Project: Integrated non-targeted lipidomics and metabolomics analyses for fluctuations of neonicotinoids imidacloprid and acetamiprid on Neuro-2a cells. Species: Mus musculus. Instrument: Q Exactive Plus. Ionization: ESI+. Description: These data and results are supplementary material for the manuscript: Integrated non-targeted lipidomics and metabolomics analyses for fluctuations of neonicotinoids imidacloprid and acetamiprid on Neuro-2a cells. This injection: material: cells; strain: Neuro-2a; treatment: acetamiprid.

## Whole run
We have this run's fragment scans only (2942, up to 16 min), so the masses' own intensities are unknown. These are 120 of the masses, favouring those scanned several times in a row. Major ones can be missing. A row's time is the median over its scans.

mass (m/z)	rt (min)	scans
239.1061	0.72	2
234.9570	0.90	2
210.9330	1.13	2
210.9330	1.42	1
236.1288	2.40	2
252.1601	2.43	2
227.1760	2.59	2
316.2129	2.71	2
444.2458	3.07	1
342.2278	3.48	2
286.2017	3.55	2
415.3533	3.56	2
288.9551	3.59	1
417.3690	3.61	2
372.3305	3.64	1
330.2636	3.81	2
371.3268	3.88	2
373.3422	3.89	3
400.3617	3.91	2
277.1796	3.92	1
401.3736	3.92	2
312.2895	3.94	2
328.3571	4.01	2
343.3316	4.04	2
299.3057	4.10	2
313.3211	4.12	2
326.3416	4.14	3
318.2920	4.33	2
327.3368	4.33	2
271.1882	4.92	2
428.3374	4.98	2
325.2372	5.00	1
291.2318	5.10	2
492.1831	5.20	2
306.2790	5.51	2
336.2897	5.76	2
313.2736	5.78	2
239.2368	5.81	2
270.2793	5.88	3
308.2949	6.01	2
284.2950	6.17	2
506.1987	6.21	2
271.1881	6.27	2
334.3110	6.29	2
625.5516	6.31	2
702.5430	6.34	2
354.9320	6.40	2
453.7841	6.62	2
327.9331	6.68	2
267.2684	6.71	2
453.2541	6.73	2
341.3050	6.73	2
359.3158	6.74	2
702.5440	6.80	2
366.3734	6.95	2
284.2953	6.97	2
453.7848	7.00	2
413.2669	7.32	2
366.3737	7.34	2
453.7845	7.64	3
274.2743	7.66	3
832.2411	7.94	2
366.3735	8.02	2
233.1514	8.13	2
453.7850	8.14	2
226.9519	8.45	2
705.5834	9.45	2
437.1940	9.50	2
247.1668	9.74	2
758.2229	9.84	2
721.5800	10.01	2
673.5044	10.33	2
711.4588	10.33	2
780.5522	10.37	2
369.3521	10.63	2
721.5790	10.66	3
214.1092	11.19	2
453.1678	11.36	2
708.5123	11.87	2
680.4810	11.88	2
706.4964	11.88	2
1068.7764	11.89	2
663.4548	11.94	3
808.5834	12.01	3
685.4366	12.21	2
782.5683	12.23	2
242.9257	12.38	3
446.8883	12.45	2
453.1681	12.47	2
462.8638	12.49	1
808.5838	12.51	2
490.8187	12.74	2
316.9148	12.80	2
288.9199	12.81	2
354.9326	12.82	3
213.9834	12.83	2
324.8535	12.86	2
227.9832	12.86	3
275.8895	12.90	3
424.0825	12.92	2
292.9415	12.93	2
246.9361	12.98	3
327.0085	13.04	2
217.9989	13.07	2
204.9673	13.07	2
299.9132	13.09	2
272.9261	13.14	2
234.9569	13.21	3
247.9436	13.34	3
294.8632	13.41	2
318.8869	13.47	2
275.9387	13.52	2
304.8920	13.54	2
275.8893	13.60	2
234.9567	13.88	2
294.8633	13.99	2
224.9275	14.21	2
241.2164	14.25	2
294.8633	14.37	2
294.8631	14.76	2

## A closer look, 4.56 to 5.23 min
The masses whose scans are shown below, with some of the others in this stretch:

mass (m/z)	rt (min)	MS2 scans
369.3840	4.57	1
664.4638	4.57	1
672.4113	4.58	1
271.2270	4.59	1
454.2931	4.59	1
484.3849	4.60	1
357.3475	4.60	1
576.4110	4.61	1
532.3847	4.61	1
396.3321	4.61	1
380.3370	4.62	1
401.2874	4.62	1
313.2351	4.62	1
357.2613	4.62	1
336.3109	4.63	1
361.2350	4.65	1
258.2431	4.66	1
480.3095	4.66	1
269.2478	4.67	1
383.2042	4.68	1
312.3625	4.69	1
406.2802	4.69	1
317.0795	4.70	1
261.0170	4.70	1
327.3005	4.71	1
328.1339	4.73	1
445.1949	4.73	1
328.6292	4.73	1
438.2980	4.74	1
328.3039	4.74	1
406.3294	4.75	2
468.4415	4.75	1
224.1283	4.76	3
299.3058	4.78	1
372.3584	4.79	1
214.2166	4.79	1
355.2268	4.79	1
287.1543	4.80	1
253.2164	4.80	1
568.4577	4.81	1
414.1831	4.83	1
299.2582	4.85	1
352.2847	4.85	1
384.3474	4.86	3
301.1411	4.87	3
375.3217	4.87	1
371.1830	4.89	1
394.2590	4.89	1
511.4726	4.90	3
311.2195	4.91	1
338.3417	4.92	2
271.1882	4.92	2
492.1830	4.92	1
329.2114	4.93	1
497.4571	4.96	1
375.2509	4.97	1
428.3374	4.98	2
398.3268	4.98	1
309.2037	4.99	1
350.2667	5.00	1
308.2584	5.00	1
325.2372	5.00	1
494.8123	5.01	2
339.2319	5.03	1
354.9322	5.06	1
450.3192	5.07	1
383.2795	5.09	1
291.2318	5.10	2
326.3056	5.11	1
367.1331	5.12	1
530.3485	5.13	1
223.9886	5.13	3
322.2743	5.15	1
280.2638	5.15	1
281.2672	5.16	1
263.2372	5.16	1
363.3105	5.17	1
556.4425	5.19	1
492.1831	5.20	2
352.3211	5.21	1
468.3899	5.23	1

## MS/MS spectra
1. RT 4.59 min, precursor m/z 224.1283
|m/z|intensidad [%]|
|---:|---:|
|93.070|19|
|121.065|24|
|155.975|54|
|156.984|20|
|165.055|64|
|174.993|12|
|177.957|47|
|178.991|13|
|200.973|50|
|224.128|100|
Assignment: Ion formula probably C12H18NO3+.

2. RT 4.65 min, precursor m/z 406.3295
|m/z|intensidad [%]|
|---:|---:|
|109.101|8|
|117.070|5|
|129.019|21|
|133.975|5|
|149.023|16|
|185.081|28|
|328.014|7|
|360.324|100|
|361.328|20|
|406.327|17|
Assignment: Composition C23H45NNaO3+; not identified further. Another ion of the same compound would help confirm this.
Fragment ions: 109.101 C8H13+; 117.070 C9H9+; 360.324 C22H43NNaO+; 406.327 C23H45NNaO3+ precursor

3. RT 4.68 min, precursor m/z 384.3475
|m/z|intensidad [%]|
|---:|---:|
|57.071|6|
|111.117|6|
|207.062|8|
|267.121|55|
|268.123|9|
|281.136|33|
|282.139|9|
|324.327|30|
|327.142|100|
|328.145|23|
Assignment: Composition C23H46NO3+; not identified further. This scan alone may not settle the call.

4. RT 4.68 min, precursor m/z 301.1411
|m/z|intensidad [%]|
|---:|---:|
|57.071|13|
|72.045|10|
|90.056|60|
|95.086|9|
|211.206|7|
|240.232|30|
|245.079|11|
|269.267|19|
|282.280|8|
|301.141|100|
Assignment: Ion C16H22NaO4+, likely [M+Na]+ of C16H22O4; structure open.

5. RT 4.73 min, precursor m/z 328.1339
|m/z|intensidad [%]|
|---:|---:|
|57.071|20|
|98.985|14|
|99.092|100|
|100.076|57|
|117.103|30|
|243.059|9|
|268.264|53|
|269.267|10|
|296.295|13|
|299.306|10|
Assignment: Small ions: 117.103 C5H13N2O+, 100.076 C5H10NO+, 99.092 C5H11N2+, 57.071 C4H9+.

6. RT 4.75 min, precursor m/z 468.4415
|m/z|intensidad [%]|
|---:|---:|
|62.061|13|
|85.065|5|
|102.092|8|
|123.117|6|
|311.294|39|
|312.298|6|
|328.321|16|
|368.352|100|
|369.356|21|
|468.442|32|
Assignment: Likely CCCCCCCCCCCCCCCCCC(=O)OCCN1C(C)(C)CC(O)CC1(C)C or a close isomer (C29H57NO3, [M+H]+).
Fragment ions: 62.061 C2H8NO+; 85.065 C5H9O+; 102.092 C5H12NO+; 123.117 C9H15+; 311.294 C20H39O2+; 328.321 C20H42NO2+; 368.352 C23H46NO2+; 468.442 C29H58NO3+ precursor

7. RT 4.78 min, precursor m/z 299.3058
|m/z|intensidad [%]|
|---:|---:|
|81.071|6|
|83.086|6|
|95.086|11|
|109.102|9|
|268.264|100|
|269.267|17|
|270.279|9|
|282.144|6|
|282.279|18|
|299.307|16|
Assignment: Tentatively N-[3-(methylamino)propyl]tetradecanamide, CCCCCCCCCCCCCC(=O)NCCCNC or a related isomer (C18H38N2O, [M+H]+).
Structure candidates for C18H38N2O [M+H]+, most likely first: N-[3-(methylamino)propyl]tetradecanamide, CCCCCCCCCCCCCC(=O)NCCCNC 36%; something else 64%
Fragment ions: 81.071 C6H9+; 83.086 C6H11+; 95.086 C7H11+; 109.102 C8H13+; 268.264 C17H34NO+; 270.279 C17H36NO+; 282.279 C18H36NO+; 299.307 C18H39N2O+ precursor

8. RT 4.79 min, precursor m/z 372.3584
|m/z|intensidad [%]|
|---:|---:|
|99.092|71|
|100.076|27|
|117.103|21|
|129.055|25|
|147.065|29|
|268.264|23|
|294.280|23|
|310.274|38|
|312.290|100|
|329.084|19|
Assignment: Candidate ion formulas, none certain: C21H46N3O2+, score 0.11. Small ions: 117.103 C5H13N2O+, 100.076 C5H10NO+, 99.092 C5H11N2+.

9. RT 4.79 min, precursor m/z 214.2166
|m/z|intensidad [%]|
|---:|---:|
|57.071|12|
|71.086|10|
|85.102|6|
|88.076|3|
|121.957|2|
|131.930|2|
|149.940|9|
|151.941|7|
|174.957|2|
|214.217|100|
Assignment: Ion C13H28NO+, likely [M+H]+ of C13H27NO; structure open.
Fragment ions: 57.071 C4H9+; 71.086 C5H11+; 85.102 C6H13+; 88.076 C4H10NO+; 214.217 C13H28NO+ precursor

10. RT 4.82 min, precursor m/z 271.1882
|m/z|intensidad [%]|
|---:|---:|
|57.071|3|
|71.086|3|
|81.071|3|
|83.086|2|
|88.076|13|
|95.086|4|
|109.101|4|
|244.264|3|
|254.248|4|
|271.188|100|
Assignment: Small ions: 71.086 C5H11+, 57.071 C4H9+.

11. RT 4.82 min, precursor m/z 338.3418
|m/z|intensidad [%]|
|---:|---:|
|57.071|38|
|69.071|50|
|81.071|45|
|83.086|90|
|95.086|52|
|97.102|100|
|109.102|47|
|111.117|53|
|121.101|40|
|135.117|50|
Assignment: Composition C22H44NO+; not identified further. Class: Fatty Acyls.
Fragment ions: 57.071 C4H9+; 69.071 C5H9+; 81.071 C6H9+; 83.086 C6H11+; 95.086 C7H11+; 97.102 C7H13+; 109.102 C8H13+; 111.117 C8H15+; 121.101 C9H13+; 135.117 C10H15+

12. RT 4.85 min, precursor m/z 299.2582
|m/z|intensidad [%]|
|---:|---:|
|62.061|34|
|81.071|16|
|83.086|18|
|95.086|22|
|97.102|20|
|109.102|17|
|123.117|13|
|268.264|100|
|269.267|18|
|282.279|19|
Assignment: Composition C18H35O3+; not identified further.

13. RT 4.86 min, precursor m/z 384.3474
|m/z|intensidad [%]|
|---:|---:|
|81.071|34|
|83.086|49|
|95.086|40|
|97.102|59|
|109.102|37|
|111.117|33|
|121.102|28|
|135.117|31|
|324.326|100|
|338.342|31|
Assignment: Composition C23H46NO3+; not identified further.
Fragment ions: 81.071 C6H9+; 83.086 C6H11+; 95.086 C7H11+; 97.102 C7H13+; 109.102 C8H13+; 111.117 C8H15+; 121.102 C9H13+; 135.117 C10H15+; 324.326 C21H42NO+; 338.342 C22H44NO+

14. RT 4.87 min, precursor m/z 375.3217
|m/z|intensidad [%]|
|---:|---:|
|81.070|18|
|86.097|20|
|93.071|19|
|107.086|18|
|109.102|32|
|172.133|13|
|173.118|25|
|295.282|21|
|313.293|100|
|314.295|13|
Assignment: Small ions: 109.102 C8H13+, 107.086 C8H11+, 93.071 C7H9+, 86.097 C5H12N+, 81.070 C6H9+.

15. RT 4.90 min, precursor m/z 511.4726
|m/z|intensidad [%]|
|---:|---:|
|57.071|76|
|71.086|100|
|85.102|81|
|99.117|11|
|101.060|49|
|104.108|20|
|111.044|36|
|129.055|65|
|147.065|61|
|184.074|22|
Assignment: Composition C32H63O4+; not identified further.
Fragment ions: 57.071 C4H9+; 71.086 C5H11+; 85.102 C6H13+; 99.117 C7H15+; 101.060 C5H9O2+; 111.044 C6H7O2+; 129.055 C6H9O3+; 147.065 C6H11O4+

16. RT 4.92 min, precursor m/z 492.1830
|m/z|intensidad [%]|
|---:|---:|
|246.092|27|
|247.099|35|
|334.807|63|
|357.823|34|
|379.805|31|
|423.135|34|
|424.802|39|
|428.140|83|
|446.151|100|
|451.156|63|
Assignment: No confident match or formula.

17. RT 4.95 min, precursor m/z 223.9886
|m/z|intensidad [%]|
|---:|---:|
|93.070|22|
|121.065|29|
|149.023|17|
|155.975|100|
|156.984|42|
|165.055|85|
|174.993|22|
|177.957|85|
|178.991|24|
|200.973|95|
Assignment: No confident match or formula.

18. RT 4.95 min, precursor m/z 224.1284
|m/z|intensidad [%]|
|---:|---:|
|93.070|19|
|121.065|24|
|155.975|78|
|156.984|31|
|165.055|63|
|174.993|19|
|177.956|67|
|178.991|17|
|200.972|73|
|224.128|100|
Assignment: Ion formula probably C12H18NO3+. Some main peaks are unassigned, so the spectrum may be mixed.

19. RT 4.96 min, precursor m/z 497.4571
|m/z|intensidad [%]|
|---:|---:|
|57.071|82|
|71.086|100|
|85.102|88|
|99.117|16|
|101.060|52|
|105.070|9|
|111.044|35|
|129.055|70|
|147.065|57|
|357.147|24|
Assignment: Ion formula probably C31H61O4+. This scan alone may not settle the call.
Fragment ions: 57.071 C4H9+; 71.086 C5H11+; 85.102 C6H13+; 99.117 C7H15+; 101.060 C5H9O2+; 105.070 C8H9+; 111.044 C6H7O2+; 129.055 C6H9O3+; 147.065 C6H11O4+

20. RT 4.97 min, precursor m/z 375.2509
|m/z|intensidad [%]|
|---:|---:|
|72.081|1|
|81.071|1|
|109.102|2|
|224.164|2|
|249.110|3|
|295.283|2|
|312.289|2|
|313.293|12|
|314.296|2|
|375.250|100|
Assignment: Small ions: 109.102 C8H13+, 81.071 C6H9+, 72.081 C4H10N+.

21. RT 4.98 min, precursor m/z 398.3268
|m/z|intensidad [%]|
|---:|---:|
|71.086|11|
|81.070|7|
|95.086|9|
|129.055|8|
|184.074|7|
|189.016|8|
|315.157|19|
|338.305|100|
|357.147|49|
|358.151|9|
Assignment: Ion formula probably C23H44NO4+.
Fragment ions: 71.086 C5H11+; 81.070 C6H9+; 95.086 C7H11+; 129.055 C6H9O3+; 338.305 C21H40NO2+

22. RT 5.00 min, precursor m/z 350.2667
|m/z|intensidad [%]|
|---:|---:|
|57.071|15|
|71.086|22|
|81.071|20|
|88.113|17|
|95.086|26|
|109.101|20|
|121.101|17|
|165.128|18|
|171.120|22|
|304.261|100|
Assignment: Ion formula probably C19H37NNaO3+. Another ion of the same compound would help confirm this.
Fragment ions: 57.071 C4H9+; 71.086 C5H11+; 81.071 C6H9+; 88.113 C5H14N+; 95.086 C7H11+; 109.101 C8H13+; 121.101 C9H13+; 165.128 C11H17O+; 304.261 C18H35NNaO+

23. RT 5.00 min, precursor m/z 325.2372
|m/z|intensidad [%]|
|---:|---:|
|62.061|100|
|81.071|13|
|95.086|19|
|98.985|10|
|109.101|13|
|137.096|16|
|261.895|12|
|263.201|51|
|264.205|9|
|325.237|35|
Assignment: Ion formula probably C19H33O4+. The call may need more than this one scan.

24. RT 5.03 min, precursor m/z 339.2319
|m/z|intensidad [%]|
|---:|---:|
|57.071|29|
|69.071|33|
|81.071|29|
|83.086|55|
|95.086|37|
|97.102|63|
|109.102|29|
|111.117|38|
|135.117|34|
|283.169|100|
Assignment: Neutral losses: C4H8 to 283.169. Small ions: 135.117 C10H15+, 111.117 C8H15+, 109.102 C8H13+, 97.102 C7H13+, 95.086 C7H11+, 83.086 C6H11+, 81.071 C6H9+, 69.071 C5H9+, 57.071 C4H9+.

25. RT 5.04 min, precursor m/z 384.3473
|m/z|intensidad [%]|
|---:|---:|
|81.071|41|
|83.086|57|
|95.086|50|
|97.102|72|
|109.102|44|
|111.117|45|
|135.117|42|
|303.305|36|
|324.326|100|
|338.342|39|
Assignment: Composition C23H46NO3+; not identified further.
Fragment ions: 81.071 C6H9+; 83.086 C6H11+; 95.086 C7H11+; 97.102 C7H13+; 109.102 C8H13+; 111.117 C8H15+; 135.117 C10H15+; 303.305 C22H39+; 324.326 C21H42NO+; 338.342 C22H44NO+

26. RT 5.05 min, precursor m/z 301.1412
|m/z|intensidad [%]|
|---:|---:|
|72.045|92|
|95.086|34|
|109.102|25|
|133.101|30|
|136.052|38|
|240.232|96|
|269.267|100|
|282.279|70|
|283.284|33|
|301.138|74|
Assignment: Ion formula probably C16H22NaO4+. This scan alone may not settle the call.

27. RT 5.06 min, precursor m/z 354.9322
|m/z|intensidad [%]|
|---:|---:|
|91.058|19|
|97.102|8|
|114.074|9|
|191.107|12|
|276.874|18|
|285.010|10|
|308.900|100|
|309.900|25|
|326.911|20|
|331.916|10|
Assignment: Likely inorganic or metal-containing ion.

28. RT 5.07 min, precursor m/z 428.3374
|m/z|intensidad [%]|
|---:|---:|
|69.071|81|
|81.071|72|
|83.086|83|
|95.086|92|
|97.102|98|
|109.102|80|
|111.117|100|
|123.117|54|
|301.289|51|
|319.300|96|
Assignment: Composition C24H46NO5+; not identified further.
Fragment ions: 69.071 C5H9+; 81.071 C6H9+; 83.086 C6H11+; 95.086 C7H11+; 97.102 C7H13+; 109.102 C8H13+; 111.117 C8H15+; 123.117 C9H15+; 301.289 C22H37+; 319.300 C22H39O+

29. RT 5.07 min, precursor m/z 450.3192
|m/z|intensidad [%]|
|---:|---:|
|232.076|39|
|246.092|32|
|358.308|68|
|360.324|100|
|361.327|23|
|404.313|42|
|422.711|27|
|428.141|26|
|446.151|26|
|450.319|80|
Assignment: Composition C24H45NNaO5+; not identified further. Another ion of the same compound would help confirm this.

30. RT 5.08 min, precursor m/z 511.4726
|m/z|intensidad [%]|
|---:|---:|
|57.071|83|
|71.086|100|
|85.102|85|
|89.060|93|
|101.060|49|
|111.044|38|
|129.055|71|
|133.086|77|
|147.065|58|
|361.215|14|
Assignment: Ion formula probably C32H63O4+. Class: Fatty Acyls.
Fragment ions: 57.071 C4H9+; 71.086 C5H11+; 85.102 C6H13+; 101.060 C5H9O2+; 111.044 C6H7O2+; 129.055 C6H9O3+; 147.065 C6H11O4+

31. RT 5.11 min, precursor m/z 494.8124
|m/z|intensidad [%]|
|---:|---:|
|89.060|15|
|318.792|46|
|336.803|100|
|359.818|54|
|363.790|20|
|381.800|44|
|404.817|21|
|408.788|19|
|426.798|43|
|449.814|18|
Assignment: Likely inorganic or metal-containing ion.

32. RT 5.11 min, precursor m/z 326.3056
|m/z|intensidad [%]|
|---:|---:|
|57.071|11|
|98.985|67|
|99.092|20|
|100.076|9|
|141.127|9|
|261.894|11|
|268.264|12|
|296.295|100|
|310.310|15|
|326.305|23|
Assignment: Composition C20H40NO2+; not identified further.
Fragment ions: 57.071 C4H9+; 100.076 C5H10NO+; 141.127 C9H17O+; 268.264 C17H34NO+; 296.295 C19H38NO+; 326.305 C20H40NO2+ precursor

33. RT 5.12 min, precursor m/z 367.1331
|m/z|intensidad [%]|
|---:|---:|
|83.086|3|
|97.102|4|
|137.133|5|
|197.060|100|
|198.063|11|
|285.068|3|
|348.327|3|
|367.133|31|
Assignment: Ion formula probably C25H19O3+. Class: Benzene and substituted derivatives.
Structure candidates for C25H18O3 [M+H]+, most likely first: bis(4-phenoxyphenyl)methanone, O=C(c1ccc(Oc2ccccc2)cc1)c1ccc(Oc2ccccc2)cc1 28%; bis[4-(4-hydroxyphenyl)phenyl]methanone, O=C(c1ccc(-c2ccc(O)cc2)cc1)c1ccc(-c2ccc(O)cc2)cc1 15%; bis(4-hydroxy-3-phenylphenyl)methanone, O=C(c1ccc(O)c(-c2ccccc2)c1)c1ccc(O)c(-c2ccccc2)c1 7%; bis(4-hydroxy-2-phenylphenyl)methanone, O=C(c1ccc(O)cc1-c1ccccc1)c1ccc(O)cc1-c1ccccc1 5%; something else 45%
Fragment ions: 197.060 C13H9O2+; 367.133 C25H19O3+ precursor

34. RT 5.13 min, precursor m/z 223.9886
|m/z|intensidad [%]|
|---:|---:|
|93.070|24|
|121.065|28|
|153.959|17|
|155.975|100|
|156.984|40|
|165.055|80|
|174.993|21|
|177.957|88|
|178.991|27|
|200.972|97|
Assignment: Unassigned.

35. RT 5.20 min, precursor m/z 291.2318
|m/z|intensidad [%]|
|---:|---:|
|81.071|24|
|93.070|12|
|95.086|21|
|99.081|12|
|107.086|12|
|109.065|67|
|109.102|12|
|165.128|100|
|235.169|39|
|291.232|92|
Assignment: Composition C19H31O2+; not identified further.
Fragment ions: 81.071 C6H9+; 93.070 C7H9+; 95.086 C7H11+; 99.081 C6H11O+; 107.086 C8H11+; 109.065 C7H9O+; 109.102 C8H13+; 165.128 C11H17O+; 235.169 C15H23O2+; 291.232 C19H31O2+ precursor

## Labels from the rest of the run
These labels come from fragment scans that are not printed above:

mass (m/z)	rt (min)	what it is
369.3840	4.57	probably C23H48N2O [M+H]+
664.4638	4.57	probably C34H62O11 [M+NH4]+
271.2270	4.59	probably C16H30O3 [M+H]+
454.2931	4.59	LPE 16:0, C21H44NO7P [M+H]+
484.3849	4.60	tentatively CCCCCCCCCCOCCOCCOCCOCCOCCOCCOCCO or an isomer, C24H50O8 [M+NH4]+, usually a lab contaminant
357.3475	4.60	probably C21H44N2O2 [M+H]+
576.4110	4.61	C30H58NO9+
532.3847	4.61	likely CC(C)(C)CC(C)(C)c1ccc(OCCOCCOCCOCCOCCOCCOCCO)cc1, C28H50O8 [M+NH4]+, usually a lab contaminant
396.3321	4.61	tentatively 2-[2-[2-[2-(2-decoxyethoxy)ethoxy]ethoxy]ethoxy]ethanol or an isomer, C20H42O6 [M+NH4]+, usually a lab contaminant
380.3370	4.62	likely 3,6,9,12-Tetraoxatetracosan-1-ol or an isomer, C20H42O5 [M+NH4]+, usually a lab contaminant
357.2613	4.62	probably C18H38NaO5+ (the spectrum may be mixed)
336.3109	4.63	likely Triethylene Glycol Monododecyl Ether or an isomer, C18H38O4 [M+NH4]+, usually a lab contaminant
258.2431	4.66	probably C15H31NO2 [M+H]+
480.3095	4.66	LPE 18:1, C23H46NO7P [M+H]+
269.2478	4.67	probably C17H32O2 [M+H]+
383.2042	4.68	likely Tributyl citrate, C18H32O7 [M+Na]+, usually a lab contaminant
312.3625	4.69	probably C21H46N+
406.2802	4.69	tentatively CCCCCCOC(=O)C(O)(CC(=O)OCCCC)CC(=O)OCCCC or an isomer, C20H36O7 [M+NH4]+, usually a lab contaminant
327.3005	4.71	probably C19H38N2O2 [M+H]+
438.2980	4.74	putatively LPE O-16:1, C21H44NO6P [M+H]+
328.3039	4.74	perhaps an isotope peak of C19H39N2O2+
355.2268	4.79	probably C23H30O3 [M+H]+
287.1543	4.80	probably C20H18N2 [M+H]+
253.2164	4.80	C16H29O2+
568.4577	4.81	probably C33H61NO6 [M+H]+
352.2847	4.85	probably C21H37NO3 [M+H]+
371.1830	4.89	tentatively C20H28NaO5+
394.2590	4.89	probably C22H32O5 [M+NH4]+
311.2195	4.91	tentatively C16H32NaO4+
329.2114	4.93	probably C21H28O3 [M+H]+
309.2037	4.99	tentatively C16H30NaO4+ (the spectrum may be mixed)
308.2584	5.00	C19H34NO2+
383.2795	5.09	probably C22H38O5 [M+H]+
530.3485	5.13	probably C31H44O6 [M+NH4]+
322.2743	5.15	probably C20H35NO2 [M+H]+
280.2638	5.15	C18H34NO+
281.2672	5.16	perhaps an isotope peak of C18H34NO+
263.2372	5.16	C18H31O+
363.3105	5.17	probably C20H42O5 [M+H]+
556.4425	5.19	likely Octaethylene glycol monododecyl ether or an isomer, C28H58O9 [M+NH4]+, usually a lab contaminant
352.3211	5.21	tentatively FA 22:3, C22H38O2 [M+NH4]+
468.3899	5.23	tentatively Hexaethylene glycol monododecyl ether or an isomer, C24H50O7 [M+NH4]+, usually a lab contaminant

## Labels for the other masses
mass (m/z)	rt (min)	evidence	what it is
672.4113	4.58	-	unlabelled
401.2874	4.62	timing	probably [M+Na]+ of the molecule that gives 396.3321 (C20H42O6), usually a lab contaminant
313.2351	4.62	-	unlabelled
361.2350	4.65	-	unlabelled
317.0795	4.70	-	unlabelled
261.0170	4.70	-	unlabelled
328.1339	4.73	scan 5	unlabelled
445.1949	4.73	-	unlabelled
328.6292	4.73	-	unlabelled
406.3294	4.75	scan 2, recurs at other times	probably C23H45NNaO3+ (perhaps background, or a peak's tail)
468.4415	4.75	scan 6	likely CCCCCCCCCCCCCCCCCC(=O)OCCN1C(C)(C)CC(O)CC1(C)C or an isomer, C29H57NO3 [M+H]+, usually a lab contaminant
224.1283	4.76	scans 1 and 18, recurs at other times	tentatively C12H18NO3+ (perhaps background, or a peak's tail)
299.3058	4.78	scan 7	tentatively N-[3-(methylamino)propyl]tetradecanamide or an isomer, C18H38N2O [M+H]+, usually a lab contaminant
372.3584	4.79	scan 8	unlabelled
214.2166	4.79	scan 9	probably C13H27NO [M+H]+
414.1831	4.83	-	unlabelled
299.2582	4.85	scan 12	probably C18H35O3+
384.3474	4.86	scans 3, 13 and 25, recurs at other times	probably C23H46NO3+ (perhaps background, or a peak's tail)
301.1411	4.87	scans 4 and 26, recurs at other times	probably C16H22O4 [M+Na]+ (perhaps background, or a peak's tail)
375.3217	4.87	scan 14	unlabelled
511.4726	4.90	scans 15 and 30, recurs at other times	C32H63O4+ (perhaps background, or a peak's tail)
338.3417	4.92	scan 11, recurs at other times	C22H44NO+ (perhaps background, or a peak's tail)
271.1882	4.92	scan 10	unlabelled
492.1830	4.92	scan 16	unlabelled
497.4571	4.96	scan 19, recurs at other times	tentatively C31H61O4+ (perhaps background, or a peak's tail)
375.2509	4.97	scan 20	unlabelled
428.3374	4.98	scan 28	C24H46NO5+
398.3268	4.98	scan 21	tentatively C23H44NO4+
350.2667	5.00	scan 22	tentatively C19H37NNaO3+
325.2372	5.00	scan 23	tentatively C19H33O4+
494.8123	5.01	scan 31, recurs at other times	probably an inorganic or metal-containing ion (perhaps background, or a peak's tail)
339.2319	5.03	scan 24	unlabelled
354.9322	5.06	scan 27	probably an inorganic or metal-containing ion
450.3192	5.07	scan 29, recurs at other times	probably C24H45NNaO5+ (perhaps background, or a peak's tail)
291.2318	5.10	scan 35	C19H31O2+
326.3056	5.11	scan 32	C20H40NO2+
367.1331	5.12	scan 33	tentatively C25H19O3+
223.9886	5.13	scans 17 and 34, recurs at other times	unlabelled (perhaps background, or a peak's tail)
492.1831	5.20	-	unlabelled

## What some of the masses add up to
- At 4.61 min, 2 masses probably come from one molecule, tentatively 2-[2-[2-[2-(2-decoxyethoxy)ethoxy]ethoxy]ethoxy]ethanol or an isomer (C20H42O6), usually a lab contaminant: 396.3321 [M+NH4]+ and 401.2874 [M+Na]+.